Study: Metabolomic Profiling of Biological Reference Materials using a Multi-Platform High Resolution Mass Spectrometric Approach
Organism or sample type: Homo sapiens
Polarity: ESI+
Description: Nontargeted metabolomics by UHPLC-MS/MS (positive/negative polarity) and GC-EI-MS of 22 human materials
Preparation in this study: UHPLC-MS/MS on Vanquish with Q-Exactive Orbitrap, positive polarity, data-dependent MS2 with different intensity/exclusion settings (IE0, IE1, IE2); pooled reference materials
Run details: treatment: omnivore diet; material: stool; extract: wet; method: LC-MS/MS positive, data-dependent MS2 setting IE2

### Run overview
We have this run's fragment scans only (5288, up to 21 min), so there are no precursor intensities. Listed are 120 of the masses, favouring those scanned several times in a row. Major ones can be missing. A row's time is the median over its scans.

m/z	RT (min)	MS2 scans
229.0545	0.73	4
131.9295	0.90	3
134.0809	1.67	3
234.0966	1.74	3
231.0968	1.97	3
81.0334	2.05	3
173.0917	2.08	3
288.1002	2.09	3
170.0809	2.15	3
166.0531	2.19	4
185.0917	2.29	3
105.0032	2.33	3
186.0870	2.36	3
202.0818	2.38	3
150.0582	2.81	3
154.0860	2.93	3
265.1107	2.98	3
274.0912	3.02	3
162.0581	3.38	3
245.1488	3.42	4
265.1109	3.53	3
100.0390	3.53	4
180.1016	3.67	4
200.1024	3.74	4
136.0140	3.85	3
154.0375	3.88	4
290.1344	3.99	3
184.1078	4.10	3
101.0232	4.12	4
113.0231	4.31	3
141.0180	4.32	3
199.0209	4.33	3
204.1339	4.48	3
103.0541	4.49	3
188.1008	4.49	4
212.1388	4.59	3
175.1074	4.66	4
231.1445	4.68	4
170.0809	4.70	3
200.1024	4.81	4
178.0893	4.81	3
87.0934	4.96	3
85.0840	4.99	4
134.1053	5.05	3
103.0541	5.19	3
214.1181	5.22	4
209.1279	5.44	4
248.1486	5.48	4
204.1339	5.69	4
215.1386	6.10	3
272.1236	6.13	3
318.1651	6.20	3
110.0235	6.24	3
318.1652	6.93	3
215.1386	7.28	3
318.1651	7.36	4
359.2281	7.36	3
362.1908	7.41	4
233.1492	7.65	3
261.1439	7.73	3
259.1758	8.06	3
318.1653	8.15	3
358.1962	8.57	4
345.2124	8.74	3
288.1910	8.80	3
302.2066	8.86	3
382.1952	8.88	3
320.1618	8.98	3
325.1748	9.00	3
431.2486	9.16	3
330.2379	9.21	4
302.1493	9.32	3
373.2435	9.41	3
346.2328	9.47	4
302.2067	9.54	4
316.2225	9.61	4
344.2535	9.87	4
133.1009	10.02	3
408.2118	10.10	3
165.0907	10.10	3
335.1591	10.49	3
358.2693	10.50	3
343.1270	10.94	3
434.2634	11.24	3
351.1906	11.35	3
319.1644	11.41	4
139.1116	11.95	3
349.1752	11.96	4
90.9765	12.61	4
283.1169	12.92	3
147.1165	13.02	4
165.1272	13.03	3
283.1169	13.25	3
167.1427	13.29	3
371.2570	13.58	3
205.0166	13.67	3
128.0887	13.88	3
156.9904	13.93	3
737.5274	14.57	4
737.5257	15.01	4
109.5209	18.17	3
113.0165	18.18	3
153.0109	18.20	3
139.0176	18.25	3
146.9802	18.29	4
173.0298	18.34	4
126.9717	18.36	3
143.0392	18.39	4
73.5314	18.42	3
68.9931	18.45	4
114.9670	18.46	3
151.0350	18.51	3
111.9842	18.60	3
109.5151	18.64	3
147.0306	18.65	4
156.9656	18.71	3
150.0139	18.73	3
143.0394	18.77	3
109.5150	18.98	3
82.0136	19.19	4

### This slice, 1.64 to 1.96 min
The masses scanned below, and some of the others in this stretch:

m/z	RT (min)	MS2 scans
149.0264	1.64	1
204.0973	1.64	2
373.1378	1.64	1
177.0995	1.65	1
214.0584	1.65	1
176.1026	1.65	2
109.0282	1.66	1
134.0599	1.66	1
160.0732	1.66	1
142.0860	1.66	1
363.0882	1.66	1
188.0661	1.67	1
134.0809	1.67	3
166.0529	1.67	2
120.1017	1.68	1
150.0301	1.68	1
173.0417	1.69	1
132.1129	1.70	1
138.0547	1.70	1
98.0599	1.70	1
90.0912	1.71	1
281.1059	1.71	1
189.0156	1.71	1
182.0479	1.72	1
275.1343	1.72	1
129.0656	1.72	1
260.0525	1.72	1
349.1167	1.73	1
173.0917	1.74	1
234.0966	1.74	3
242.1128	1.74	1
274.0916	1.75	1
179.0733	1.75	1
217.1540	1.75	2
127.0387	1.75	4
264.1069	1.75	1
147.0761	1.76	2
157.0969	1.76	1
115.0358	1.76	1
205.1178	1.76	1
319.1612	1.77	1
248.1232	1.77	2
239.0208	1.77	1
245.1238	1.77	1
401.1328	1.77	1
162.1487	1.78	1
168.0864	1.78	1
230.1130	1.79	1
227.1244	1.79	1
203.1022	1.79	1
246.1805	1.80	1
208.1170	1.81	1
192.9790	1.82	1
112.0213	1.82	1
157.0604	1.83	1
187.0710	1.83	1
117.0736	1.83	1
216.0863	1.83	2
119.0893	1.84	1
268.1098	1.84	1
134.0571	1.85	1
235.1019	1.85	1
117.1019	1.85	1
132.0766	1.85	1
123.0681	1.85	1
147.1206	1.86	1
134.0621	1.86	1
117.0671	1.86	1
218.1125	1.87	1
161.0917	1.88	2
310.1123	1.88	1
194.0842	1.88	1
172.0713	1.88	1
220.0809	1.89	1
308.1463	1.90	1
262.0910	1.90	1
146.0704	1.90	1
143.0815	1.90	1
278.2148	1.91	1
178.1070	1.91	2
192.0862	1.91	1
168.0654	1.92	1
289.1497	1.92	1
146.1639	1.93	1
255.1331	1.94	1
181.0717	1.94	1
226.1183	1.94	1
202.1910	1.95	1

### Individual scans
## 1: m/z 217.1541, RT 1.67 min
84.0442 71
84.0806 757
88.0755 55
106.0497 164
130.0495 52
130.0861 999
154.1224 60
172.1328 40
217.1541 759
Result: Likely formula C10H20N2O3 ([M+H]+, ion C10H21N2O3+). Confidence 0.96. Class: Carboxylic acids and derivatives.
Fragment ions: 217.1541 precursor | 172.1328 C9H18NO2+ | 154.1224 C9H16NO+ | 130.0861 C6H12NO2+ | 130.0495 C5H8NO3+ | 106.0497 C3H8NO3+ | 88.0755 C4H10NO+ | 84.0806 C5H10N+ | 84.0442 C4H6NO+
Candidates for C10H20N2O3 [M+H]+, with the chance of each: 2-amino-6-morpholin-4-ylhexanoic acid, NC(CCCCN1CCOCC1)C(=O)O (0.06) | NC(CCCCNCCCC=O)C(=O)O (in silico) (0.04) | not listed (0.90)

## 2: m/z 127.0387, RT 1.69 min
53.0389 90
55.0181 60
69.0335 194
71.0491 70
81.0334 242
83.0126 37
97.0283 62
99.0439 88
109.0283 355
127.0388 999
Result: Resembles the [M+H-H2O]+ spectrum of Monomethyl glutaric acid (COC(=O)CCCC(=O)O, m/z 129.0546); the precursor differs by -H2. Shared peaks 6, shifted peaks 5. That gives C6H7O3+. Treat the relationship as a lead only.
Fragment ions: 127.0388 precursor | 109.0283 C6H5O2+ | 99.0439 C5H7O2+ | 97.0283 C5H5O2+ | 83.0126 C4H3O2+ | 81.0334 C5H5O+ | 71.0491 C4H7O+ | 69.0335 C4H5O+ | 55.0181 C3H3O+ | 53.0389 C4H5+

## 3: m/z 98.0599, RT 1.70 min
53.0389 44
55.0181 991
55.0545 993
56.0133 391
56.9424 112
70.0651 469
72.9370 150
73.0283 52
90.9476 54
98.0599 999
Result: The ion is C5H8NO+. Possibly formed in the source. Confidence 1.00.
Fragment ions: 98.0599 precursor | 70.0651 C4H8N+ | 56.0133 C2H2NO+ | 55.0545 C4H7+ | 55.0181 C3H3O+ | 53.0389 C4H5+

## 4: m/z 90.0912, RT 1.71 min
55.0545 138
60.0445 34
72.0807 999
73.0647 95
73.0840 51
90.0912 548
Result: The ion is C4H12NO+. This ion alone may not settle the call. Confidence 0.98.
Fragment ions: 90.0912 precursor | 73.0647 C4H9O+ | 55.0545 C4H7+

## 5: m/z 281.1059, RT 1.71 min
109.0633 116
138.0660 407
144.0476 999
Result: Formula C12H16N4O2S ([M+H]+), rings plus double bonds: 7. No structure assigned.
Fragment ions: 144.0476 C6H10NOS+ | 138.0660 C6H8N3O+ | 109.0633 C5H7N3+•

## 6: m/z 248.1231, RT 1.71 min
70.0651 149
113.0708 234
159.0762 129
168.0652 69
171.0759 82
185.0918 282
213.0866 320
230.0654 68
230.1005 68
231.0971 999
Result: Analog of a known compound (CC(NC(CCCNC(N)=O)C(=O)O)C(O)O); mass difference -2.0157, -H2. 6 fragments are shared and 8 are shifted. That gives C9H17N3O5 ([M+H]+). Reads as two fewer hydrogens (one more ring or double bond). The link is tentative.
Fragment ions: 231.0971 C9H15N2O5+ | 213.0866 C9H13N2O4+ | 185.0918 C8H13N2O3+ | 171.0759 C7H11N2O3+ | 159.0762 C6H11N2O3+ | 113.0708 C5H9N2O+ | 70.0651 C4H8N+

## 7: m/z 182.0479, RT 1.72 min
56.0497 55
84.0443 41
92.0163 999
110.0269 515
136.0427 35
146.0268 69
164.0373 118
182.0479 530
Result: Likely formula C5H11NO4S ([M+H]+, ion C5H12NO4S+). Confidence 0.93.
Fragment ions: 182.0479 precursor | 164.0373 C5H10NO3S+ | 146.0268 C5H8NO2S+ | 110.0269 C2H8NO2S+ | 92.0163 C2H6NOS+ | 84.0443 C4H6NO+ | 56.0497 C3H6N+
Candidates for C5H11NO4S [M+H]+, with the chance of each: 3-(2-aminoethylsulfonyl)propanoic acid, NCCS(=O)(=O)CCC(=O)O (0.39) | not listed (0.61)

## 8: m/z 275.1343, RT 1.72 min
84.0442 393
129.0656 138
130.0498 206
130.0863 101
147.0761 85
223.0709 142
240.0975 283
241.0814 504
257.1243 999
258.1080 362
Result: Likely formula C10H18N4O5 ([M+H]+, ion C10H19N4O5+). Confidence 0.98. Class: Carboxylic acids and derivatives.
Fragment ions: 258.1080 C10H16N3O5+ | 257.1243 C10H17N4O4+ | 240.0975 C10H14N3O4+ | 147.0761 C5H11N2O3+ | 130.0863 C6H12NO2+ | 130.0498 C5H8NO3+ | 129.0656 C5H9N2O2+ | 84.0442 C4H6NO+
Candidates for C10H18N4O5 [M+H]+, with the chance of each: H-Gln-Gln-OH, NC(=O)CCC(N)C(=O)NC(CCC(N)=O)C(=O)O (0.42) | not listed (0.58)

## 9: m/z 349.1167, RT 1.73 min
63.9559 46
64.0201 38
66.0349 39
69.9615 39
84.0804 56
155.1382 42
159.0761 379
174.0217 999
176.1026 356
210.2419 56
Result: Low-mass fragments fit 159.0761 C6H11N2O3+, 84.0804 C5H10N+. Candidate ion formulas, none certain: C12H21N4O6S+, score 0.31. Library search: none.

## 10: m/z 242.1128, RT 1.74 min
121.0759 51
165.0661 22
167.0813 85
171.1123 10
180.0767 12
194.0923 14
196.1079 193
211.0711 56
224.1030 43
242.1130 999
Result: Likely formula C10H15N3O4 ([M+H]+, ion C10H16N3O4+). Confidence 0.99. Class: Carboxylic acids and derivatives.
Fragment ions: 242.1130 precursor | 224.1030 C10H14N3O3+ | 211.0711 C9H11N2O4+ | 196.1079 C9H14N3O2+ | 194.0923 C9H12N3O2+ | 180.0767 C8H10N3O2+ | 171.1123 C8H15N2O2+ | 167.0813 C8H11N2O2+ | 165.0661 C8H9N2O2+ | 121.0759 C7H9N2+

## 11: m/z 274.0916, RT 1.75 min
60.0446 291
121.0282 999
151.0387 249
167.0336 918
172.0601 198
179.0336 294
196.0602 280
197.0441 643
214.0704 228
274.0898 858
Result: N-acetylneuraminate, C11H19NO9, [M+H-2H2O]+, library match (level 2). SMILES CC(=O)NC1C(O)CC(O)(C(=O)O)OC1C(O)C(O)CO. Class: Organic oxygen compounds / Organooxygen compounds.
Fragment ions: 274.0898 precursor | 214.0704 C9H12NO5+ | 197.0441 C9H9O5+ | 196.0602 C9H10NO4+ | 179.0336 C9H7O4+ | 172.0601 C7H10NO4+ | 167.0336 C8H7O4+ | 151.0387 C8H7O3+ | 121.0282 C7H5O2+ | 60.0446 C2H6NO+

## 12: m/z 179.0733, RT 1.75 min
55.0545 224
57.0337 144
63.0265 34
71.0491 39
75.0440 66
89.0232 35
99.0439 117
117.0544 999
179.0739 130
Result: C7H14O3S, [M+H]+, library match (level 2). SMILES C[S+](C)CCC(O)CC(=O)[O-]. Class: Hydroxy acids and derivatives.
Fragment ions: 179.0739 precursor | 117.0544 C5H9O3+ | 99.0439 C5H7O2+ | 89.0232 C3H5O3+ | 75.0440 C3H7O2+ | 71.0491 C4H7O+ | 63.0265 C2H7S+ | 57.0337 C3H5O+ | 55.0545 C4H7+

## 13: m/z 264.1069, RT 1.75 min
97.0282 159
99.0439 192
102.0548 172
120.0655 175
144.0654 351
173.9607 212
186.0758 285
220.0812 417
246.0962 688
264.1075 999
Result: The ion is C10H18NO7+. Confidence 0.98.
Fragment ions: 264.1075 precursor | 246.0962 C10H16NO6+ | 220.0812 C8H14NO6+ | 186.0758 C8H12NO4+ | 144.0654 C6H10NO3+ | 120.0655 C4H10NO3+ | 102.0548 C4H8NO2+ | 99.0439 C5H7O2+ | 97.0282 C5H5O2+

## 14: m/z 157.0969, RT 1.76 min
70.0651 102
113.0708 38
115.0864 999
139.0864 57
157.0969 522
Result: The ion is C7H13N2O2+. Possibly formed in the source. Confidence 1.00.
Fragment ions: 157.0969 precursor | 139.0864 C7H11N2O+ | 115.0864 C5H11N2O+ | 70.0651 C4H8N+

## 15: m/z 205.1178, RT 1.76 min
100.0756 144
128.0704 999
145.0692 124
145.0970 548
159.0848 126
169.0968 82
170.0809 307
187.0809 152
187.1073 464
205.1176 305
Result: Likely formula C8H16N2O4 ([M+H]+, ion C8H17N2O4+). Confidence 0.95. Class: Carboxylic acids and derivatives.
Fragment ions: 205.1176 precursor | 187.1073 C8H15N2O3+ | 170.0809 C8H12NO3+ | 169.0968 C8H13N2O2+ | 145.0970 C6H13N2O2+ | 128.0704 C6H10NO2+ | 100.0756 C5H10NO+
Candidates for C8H16N2O4 [M+H]+, with the chance of each: 2-acetamido-6-amino-5-hydroxyhexanoic acid, CC(=O)NC(CCC(O)CN)C(=O)O (in silico) (0.05) | N6-Acetyl-5S-hydroxy-lysine, CC(=O)NCC(O)CCC(N)C(=O)O (0.05) | not listed (0.90)

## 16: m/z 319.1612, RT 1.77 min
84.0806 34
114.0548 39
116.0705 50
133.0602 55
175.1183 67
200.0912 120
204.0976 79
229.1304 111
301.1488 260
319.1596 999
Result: Ion formula probably C12H23N4O6+. A better scan would help confirm this. Confidence 0.71.
Fragment ions: 319.1596 precursor | 204.0976 C7H14N3O4+ | 200.0912 C9H14NO4+ | 175.1183 C6H15N4O2+ | 133.0602 C4H9N2O3+ | 116.0705 C5H10NO2+ | 114.0548 C5H8NO2+ | 84.0806 C5H10N+

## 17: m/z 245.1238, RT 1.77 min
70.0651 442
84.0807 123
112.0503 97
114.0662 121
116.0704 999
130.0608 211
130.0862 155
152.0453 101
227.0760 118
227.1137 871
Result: Likely formula C9H16N4O4 ([M+H]+, ion C9H17N4O4+). Confidence 0.92. Class: Carboxylic acids and derivatives.
Fragment ions: 227.1137 C9H15N4O3+ | 152.0453 C6H6N3O2+ | 130.0862 C6H12NO2+ | 130.0608 C4H8N3O2+ | 116.0704 C5H10NO2+ | 114.0662 C4H8N3O+ | 112.0503 C4H6N3O+ | 84.0807 C5H10N+ | 70.0651 C4H8N+
Candidates for C9H16N4O4 [M+H]+, with the chance of each: NC(CCCNc1nc(O)c(CO)[nH]1)C(=O)O (in silico) (0.07) | CC1(O)NC(=NC(CCCN)C(=O)O)NC1=O (0.05) | not listed (0.88)

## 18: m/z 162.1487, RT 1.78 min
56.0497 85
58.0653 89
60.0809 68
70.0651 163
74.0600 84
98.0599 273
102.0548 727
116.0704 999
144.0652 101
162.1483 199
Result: Low-mass fragments fit 74.0600 C3H8NO+, 60.0809 C3H10N+, 58.0653 C3H8N+. No formula scored well. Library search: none.

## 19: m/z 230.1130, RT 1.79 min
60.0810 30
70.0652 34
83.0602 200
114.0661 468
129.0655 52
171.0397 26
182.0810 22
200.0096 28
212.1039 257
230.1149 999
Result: Low-mass fragments fit 171.0397 C6H7N2O4+, 129.0655 C5H9N2O2+, 114.0661 C4H8N3O+, 83.0602 C4H7N2+, 70.0652 C4H8N+, 60.0810 C3H10N+. No formula scored well. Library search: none.

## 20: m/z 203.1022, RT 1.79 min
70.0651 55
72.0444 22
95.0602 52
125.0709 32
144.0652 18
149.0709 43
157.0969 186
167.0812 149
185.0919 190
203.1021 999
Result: The ion is C8H15N2O4+. Confidence 0.99.
Fragment ions: 203.1021 precursor | 185.0919 C8H13N2O3+ | 167.0812 C8H11N2O2+ | 157.0969 C7H13N2O2+ | 149.0709 C8H9N2O+ | 144.0652 C6H10NO3+ | 125.0709 C6H9N2O+ | 95.0602 C5H7N2+ | 72.0444 C3H6NO+ | 70.0651 C4H8N+

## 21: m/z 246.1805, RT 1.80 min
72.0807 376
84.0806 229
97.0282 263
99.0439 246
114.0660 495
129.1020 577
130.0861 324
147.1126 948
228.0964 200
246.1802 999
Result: Likely formula C11H23N3O3 ([M+H]+, ion C11H24N3O3+). Confidence 0.98. Class: Carboxylic acids and derivatives.
Fragment ions: 246.1802 precursor | 147.1126 C6H15N2O2+ | 130.0861 C6H12NO2+ | 129.1020 C6H13N2O+ | 114.0660 C4H8N3O+ | 99.0439 C5H7O2+ | 97.0282 C5H5O2+ | 84.0806 C5H10N+ | 72.0807 C4H10N+
Candidates for C11H23N3O3 [M+H]+, with the chance of each: Valyllysine, CC(C)C(N)C(=O)NC(CCCCN)C(=O)O (0.31) | not listed (0.69)

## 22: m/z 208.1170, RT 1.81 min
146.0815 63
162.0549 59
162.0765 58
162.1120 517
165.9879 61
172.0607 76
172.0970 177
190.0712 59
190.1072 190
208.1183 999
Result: Likely formula C8H17NO5 ([M+H]+, ion C8H18NO5+). Confidence 0.98. Class: Carboxylic acids and derivatives.
Fragment ions: 208.1183 precursor | 190.1072 C8H16NO4+ | 172.0970 C8H14NO3+ | 162.1120 C7H16NO3+ | 162.0765 C6H12NO4+ | 146.0815 C6H12NO3+
Candidates for C8H17NO5 [M+H]+, with the chance of each: CC(C)(NCC(O)C(O)CO)C(=O)O (0.08) | CCC(NCC(O)C(O)CO)C(=O)O (in silico) (0.03) | not listed (0.89)

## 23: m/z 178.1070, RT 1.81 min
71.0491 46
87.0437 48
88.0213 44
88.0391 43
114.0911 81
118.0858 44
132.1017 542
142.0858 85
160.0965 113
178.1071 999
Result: Level 3: related to the [M+H]+ ion of 2-Amino-4-ethoxy-3-hydroxybutanoic acid, CCOCC(O)C(N)C(=O)O, with +CH2 (+14.0157 Da). (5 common, 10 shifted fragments) That gives C7H15NO4 ([M+H]+). Treat the relationship as a lead only.
Fragment ions: 178.1071 precursor | 160.0965 C7H14NO3+ | 142.0858 C7H12NO2+ | 132.1017 C6H14NO2+ | 118.0858 C5H12NO2+ | 114.0911 C6H12NO+ | 88.0391 C3H6NO2+ | 71.0491 C4H7O+

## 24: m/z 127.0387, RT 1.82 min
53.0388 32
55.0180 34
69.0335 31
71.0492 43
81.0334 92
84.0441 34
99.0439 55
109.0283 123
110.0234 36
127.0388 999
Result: Formula only (level 4): ion C6H7O3+; adduct uncertain.
Fragment ions: 127.0388 precursor | 109.0283 C6H5O2+ | 99.0439 C5H7O2+ | 81.0334 C5H5O+ | 71.0492 C4H7O+ | 69.0335 C4H5O+ | 55.0180 C3H3O+ | 53.0388 C4H5+

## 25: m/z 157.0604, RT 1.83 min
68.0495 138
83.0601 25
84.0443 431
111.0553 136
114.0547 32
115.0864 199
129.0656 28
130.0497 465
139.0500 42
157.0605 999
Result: The ion is C6H9N2O3+. Confidence 1.00.
Fragment ions: 157.0605 precursor | 139.0500 C6H7N2O2+ | 130.0497 C5H8NO3+ | 129.0656 C5H9N2O2+ | 114.0547 C5H8NO2+ | 111.0553 C5H7N2O+ | 84.0443 C4H6NO+ | 83.0601 C4H7N2+ | 68.0495 C4H6N+
Candidates for C6H10N2O4 [M+H-H2O]+, with the chance of each: 2-amino-5-formamido-5-oxopentanoic acid, NC(CCC(=O)NC=O)C(=O)O (0.16) | not listed (0.84)

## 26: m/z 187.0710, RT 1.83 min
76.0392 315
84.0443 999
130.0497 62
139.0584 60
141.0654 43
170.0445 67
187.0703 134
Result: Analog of Glutamylglycine (NC(CCC(=O)NCC(=O)O)C(=O)O); mass difference -18.0106, -H2O. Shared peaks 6, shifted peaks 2. Ion formula C7H11N2O4+. Likely change: water lost: an anhydro form, or an in-source dehydration ion of the same compound. The scaffold is a hypothesis.
Fragment ions: 187.0703 precursor | 170.0445 C7H8NO4+ | 141.0654 C6H9N2O2+ | 130.0497 C5H8NO3+ | 84.0443 C4H6NO+ | 76.0392 C2H6NO2+

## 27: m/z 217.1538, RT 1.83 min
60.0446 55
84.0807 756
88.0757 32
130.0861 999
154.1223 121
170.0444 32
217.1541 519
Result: Likely formula C10H20N2O3 ([M+H]+, ion C10H21N2O3+). Confidence 0.97. Class: Carboxylic acids and derivatives.
Fragment ions: 217.1541 precursor | 154.1223 C9H16NO+ | 130.0861 C6H12NO2+ | 84.0807 C5H10N+ | 60.0446 C2H6NO+
Candidates for C10H20N2O3 [M+H]+, with the chance of each: 2-amino-6-morpholin-4-ylhexanoic acid, NC(CCCCN1CCOCC1)C(=O)O (0.06) | NC(CCCCNCCCC=O)C(=O)O (in silico) (0.04) | not listed (0.90)

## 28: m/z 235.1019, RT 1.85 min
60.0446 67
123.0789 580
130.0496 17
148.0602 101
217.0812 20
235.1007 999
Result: Low-mass fragments fit 148.0602 C5H10NO4+, 60.0446 C2H6NO+. No formula scored well. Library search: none.

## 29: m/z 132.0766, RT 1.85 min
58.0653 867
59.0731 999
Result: Likely formula C4H9N3O2 ([M+H]+, ion C4H10N3O2+). Confidence 0.97.
Fragment ions: 58.0653 C3H8N+

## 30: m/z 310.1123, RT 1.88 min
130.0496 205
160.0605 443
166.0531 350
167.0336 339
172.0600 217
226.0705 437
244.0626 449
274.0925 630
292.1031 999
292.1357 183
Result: Likely formula C11H19NO9 ([M+H]+, ion C11H20NO9+). Confidence 0.98. Class: Organooxygen compounds.
Fragment ions: 292.1031 C11H18NO8+ | 274.0925 C11H16NO7+ | 226.0705 C10H12NO5+ | 172.0600 C7H10NO4+ | 167.0336 C8H7O4+ | 160.0605 C6H10NO4+ | 130.0496 C5H8NO3+
Candidates for C11H19NO9 [M+H]+, with the chance of each: N-acetylneuraminate, CC(=O)NC1C(O)CC(O)(C(=O)O)OC1C(O)C(O)CO (0.10) | Aceneuramic acid, CC(=O)NC(C(O)CC(=O)C(=O)O)C(O)C(O)C(O)CO (0.06) | CC(=O)NC(C(O)C(O)CO)C1OC(O)(C(=O)O)CC1O (0.06) | not listed (0.78)

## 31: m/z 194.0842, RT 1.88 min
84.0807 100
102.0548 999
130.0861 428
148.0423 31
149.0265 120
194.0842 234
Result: Likely formula C7H15NO3S ([M+H]+, ion C7H16NO3S+). Confidence 0.98. Class: Carboxylic acids and derivatives.
Fragment ions: 194.0842 precursor | 149.0265 C5H9O3S+ | 130.0861 C6H12NO2+ | 102.0548 C4H8NO2+ | 84.0807 C5H10N+
Candidates for C7H15NO3S [M+H]+, with the chance of each: CCNC(CCS(C)=O)C(=O)O (in silico) (0.19) | not listed (0.81)

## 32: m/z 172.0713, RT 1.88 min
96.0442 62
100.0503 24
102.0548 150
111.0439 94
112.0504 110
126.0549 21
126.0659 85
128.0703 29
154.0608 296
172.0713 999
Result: Likely formula C6H9N3O3 ([M+H]+, ion C6H10N3O3+). Confidence 0.95.
Fragment ions: 172.0713 precursor | 154.0608 C6H8N3O2+ | 126.0659 C5H8N3O+ | 112.0504 C4H6N3O+ | 102.0548 C4H8NO2+ | 100.0503 C3H6N3O+ | 96.0442 C5H6NO+

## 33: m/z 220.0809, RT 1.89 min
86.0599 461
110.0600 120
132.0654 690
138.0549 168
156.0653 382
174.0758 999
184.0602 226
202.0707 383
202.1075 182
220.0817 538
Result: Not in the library, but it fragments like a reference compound (CC(O)CNC(CC(=O)O)C(=O)O) offset by +27.9949 = +CO. (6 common, 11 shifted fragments) Formula C8H13NO6, [M+H]+. The scaffold is a hypothesis.
Fragment ions: 220.0817 precursor | 202.0707 C8H12NO5+ | 184.0602 C8H10NO4+ | 174.0758 C7H12NO4+ | 156.0653 C7H10NO3+ | 138.0549 C7H8NO2+ | 132.0654 C5H10NO3+ | 110.0600 C6H8NO+ | 86.0599 C4H8NO+

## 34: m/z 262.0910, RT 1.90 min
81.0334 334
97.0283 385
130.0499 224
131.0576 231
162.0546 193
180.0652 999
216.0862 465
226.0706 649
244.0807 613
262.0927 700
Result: The ion is C10H16NO7+. Confidence 0.94.
Fragment ions: 262.0927 precursor | 244.0807 C10H14NO6+ | 226.0706 C10H12NO5+ | 216.0862 C9H14NO5+ | 180.0652 C9H10NO3+ | 162.0546 C9H8NO2+ | 130.0499 C5H8NO3+ | 97.0283 C5H5O2+ | 81.0334 C5H5O+

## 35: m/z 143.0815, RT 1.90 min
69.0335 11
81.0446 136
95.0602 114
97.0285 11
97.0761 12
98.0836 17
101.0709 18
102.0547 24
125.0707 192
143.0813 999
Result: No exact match. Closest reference: Histidinol, NC(CO)Cc1cnc[nH]1 ([M+H]+ 142.0975), shifted by +0.9840 (+O -HN). 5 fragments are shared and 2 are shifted. That gives C6H10N2O2 ([M+H]+). The formula is firmer than the structure.
Fragment ions: 143.0813 precursor | 125.0707 C6H9N2O+ | 97.0761 C5H9N2+ | 95.0602 C5H7N2+ | 81.0446 C4H5N2+ | 69.0335 C4H5O+

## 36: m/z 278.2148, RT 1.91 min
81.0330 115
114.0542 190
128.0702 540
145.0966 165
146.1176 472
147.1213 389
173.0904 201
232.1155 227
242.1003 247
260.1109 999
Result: Low-mass fragments fit 146.1176 C7H16NO2+. No formula scored well. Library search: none.

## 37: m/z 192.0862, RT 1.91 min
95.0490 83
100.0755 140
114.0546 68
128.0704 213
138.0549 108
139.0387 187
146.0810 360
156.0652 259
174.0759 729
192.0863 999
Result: The ion is C7H14NO5+. Confidence 1.00.
Fragment ions: 192.0863 precursor | 174.0759 C7H12NO4+ | 156.0652 C7H10NO3+ | 146.0810 C6H12NO3+ | 139.0387 C7H7O3+ | 138.0549 C7H8NO2+ | 128.0704 C6H10NO2+ | 114.0546 C5H8NO2+ | 100.0755 C5H10NO+ | 95.0490 C6H7O+

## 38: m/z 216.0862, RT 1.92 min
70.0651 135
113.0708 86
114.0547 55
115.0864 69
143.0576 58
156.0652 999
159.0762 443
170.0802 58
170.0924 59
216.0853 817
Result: The ion is C9H14NO5+. Confidence 1.00.
Fragment ions: 216.0853 precursor | 170.0802 C8H12NO3+ | 156.0652 C7H10NO3+ | 114.0547 C5H8NO2+ | 70.0651 C4H8N+

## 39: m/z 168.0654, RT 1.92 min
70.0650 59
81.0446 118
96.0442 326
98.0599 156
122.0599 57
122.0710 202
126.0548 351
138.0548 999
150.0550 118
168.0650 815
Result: Level 3: related to the [M+H-2H2O]+ ion of N-acetylglucosamine, CC(=O)NC1C(O)OC(CO)C(O)C1O, with -H2O (-18.0106 Da). (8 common, 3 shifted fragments) Ion formula C8H10NO3+. Treat the relationship as a lead only.
Fragment ions: 168.0650 precursor | 150.0550 C8H8NO2+ | 138.0548 C7H8NO2+ | 126.0548 C6H8NO2+ | 98.0599 C5H8NO+ | 96.0442 C5H6NO+ | 70.0650 C4H8N+

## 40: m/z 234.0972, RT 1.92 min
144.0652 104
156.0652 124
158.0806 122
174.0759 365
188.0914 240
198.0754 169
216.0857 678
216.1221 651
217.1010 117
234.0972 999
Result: Likely formula C9H15NO6 ([M+H]+, ion C9H16NO6+). Confidence 0.95. Class: Carboxylic acids and derivatives.
Fragment ions: 234.0972 precursor | 216.0857 C9H14NO5+ | 198.0754 C9H12NO4+ | 188.0914 C8H14NO4+ | 174.0759 C7H12NO4+ | 158.0806 C7H12NO3+ | 156.0652 C7H10NO3+ | 144.0652 C6H10NO3+

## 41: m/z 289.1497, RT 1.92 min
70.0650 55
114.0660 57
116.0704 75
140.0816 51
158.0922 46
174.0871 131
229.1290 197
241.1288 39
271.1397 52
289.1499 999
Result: Ion formula probably C11H21N4O5+. Confidence 0.60.
Fragment ions: 289.1499 precursor | 271.1397 C11H19N4O4+ | 241.1288 C10H17N4O3+ | 229.1290 C9H17N4O3+ | 174.0871 C6H12N3O3+ | 158.0922 C6H12N3O2+ | 140.0816 C6H10N3O+ | 116.0704 C5H10NO2+ | 114.0660 C4H8N3O+ | 70.0650 C4H8N+
Candidates for C11H20N4O5 [M+H]+, with the chance of each: NC(CCCN=C1NC(=O)C(CC(O)CO)N1)C(=O)O (0.45) | CC1(C(O)CO)NC(=NCCCC(N)C(=O)O)NC1=O (0.04) | not listed (0.51)

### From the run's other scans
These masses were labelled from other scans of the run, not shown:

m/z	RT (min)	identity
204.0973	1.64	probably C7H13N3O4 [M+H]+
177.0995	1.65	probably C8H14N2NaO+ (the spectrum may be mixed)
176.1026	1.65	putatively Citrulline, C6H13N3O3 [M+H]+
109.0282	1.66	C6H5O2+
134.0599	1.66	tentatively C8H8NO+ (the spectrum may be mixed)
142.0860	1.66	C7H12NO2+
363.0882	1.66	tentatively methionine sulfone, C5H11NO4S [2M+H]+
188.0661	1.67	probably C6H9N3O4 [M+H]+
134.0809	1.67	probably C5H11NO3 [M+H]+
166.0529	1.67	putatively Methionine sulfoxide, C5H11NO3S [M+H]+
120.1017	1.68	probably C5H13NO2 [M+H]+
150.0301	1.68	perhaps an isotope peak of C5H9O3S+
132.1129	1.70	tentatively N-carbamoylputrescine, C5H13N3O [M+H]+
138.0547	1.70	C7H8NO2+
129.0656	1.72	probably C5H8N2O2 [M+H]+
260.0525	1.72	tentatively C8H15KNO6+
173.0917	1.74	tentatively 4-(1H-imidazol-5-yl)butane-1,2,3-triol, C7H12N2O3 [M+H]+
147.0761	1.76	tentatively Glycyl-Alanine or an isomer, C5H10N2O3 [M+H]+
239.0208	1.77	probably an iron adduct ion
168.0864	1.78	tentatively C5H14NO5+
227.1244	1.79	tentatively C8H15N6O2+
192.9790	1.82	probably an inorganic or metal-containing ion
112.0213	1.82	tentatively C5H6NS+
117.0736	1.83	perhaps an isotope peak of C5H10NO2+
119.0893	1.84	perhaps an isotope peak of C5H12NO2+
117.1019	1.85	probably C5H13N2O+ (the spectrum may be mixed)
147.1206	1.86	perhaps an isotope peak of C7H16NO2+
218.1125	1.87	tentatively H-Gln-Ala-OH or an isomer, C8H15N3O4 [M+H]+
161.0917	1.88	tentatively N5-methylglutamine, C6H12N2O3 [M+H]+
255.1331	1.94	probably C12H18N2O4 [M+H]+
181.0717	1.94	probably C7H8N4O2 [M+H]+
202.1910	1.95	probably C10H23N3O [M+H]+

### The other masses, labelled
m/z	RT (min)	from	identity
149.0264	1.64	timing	probably [M+H-NH3]+ of the molecule that gives 166.0529 (putatively Methionine sulfoxide)
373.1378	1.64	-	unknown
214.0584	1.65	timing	probably [M+K]+ of the molecule that gives 176.1026 (putatively Citrulline)
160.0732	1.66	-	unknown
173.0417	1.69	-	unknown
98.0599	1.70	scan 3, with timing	probably [M+H-2H2O]+ of the molecule that gives 134.0809 (C5H11NO3)
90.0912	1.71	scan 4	probably C4H12NO+
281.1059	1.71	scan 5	probably C12H16N4O2S [M+H]+
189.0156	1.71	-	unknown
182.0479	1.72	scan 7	probably C5H11NO4S [M+H]+
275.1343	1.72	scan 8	probably C10H18N4O5 [M+H]+
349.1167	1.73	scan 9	unknown
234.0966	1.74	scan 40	probably C9H15NO6 [M+H]+
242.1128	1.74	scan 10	probably C10H15N3O4 [M+H]+
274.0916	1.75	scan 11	putatively N-acetylneuraminate, C11H19NO9 [M+H-2H2O]+
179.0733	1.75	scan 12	putatively C[S+](C)CCC(O)CC(=O)[O-], C7H14O3S [M+H]+
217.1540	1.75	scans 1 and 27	probably C10H20N2O3 [M+H]+
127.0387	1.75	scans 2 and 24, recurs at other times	C6H7O3+ (perhaps background, or a peak's tail)
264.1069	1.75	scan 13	C10H18NO7+
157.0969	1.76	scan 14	C7H13N2O2+
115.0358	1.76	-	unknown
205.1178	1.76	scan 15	probably C8H16N2O4 [M+H]+
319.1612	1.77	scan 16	tentatively C12H23N4O6+
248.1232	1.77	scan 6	probably C9H17N3O5 [M+H]+
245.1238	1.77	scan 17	probably C9H16N4O4 [M+H]+
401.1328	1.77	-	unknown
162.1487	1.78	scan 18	unknown
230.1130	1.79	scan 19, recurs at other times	unknown (perhaps background, or a peak's tail)
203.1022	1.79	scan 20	C8H15N2O4+
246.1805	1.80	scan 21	probably C11H23N3O3 [M+H]+
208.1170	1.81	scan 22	probably C8H17NO5 [M+H]+
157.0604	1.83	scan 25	C6H9N2O3+
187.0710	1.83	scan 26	C7H11N2O4+
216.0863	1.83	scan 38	C9H14NO5+
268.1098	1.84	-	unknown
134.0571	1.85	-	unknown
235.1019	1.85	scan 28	unknown
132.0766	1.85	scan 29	probably C4H9N3O2 [M+H]+
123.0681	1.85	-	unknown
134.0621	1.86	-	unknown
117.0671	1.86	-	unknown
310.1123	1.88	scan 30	probably C11H19NO9 [M+H]+
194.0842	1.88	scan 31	probably C7H15NO3S [M+H]+
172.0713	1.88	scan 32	probably C6H9N3O3 [M+H]+
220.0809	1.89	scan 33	probably C8H13NO6 [M+H]+
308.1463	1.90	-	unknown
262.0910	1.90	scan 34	C10H16NO7+
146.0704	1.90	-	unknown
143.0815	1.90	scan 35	probably C6H10N2O2 [M+H]+
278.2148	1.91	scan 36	unknown
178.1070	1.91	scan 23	probably C7H15NO4 [M+H]+
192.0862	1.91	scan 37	C7H14NO5+
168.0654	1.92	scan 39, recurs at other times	C8H10NO3+ (perhaps background, or a peak's tail)
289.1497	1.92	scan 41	tentatively C11H21N4O5+
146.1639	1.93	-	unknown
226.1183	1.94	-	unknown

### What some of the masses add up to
- At 1.65 min, 2 masses probably come from one molecule, putatively Citrulline (C6H13N3O3): 176.1026 [M+H]+ and 214.0584 [M+K]+.
- At 1.67 min, 2 masses probably come from one molecule, C5H11NO3: 134.0809 [M+H]+ and 98.0599 [M+H-2H2O]+.
- At 1.67 min, 2 masses probably come from one molecule, putatively Methionine sulfoxide (C5H11NO3S): 166.0529 [M+H]+ and 149.0264 [M+H-NH3]+.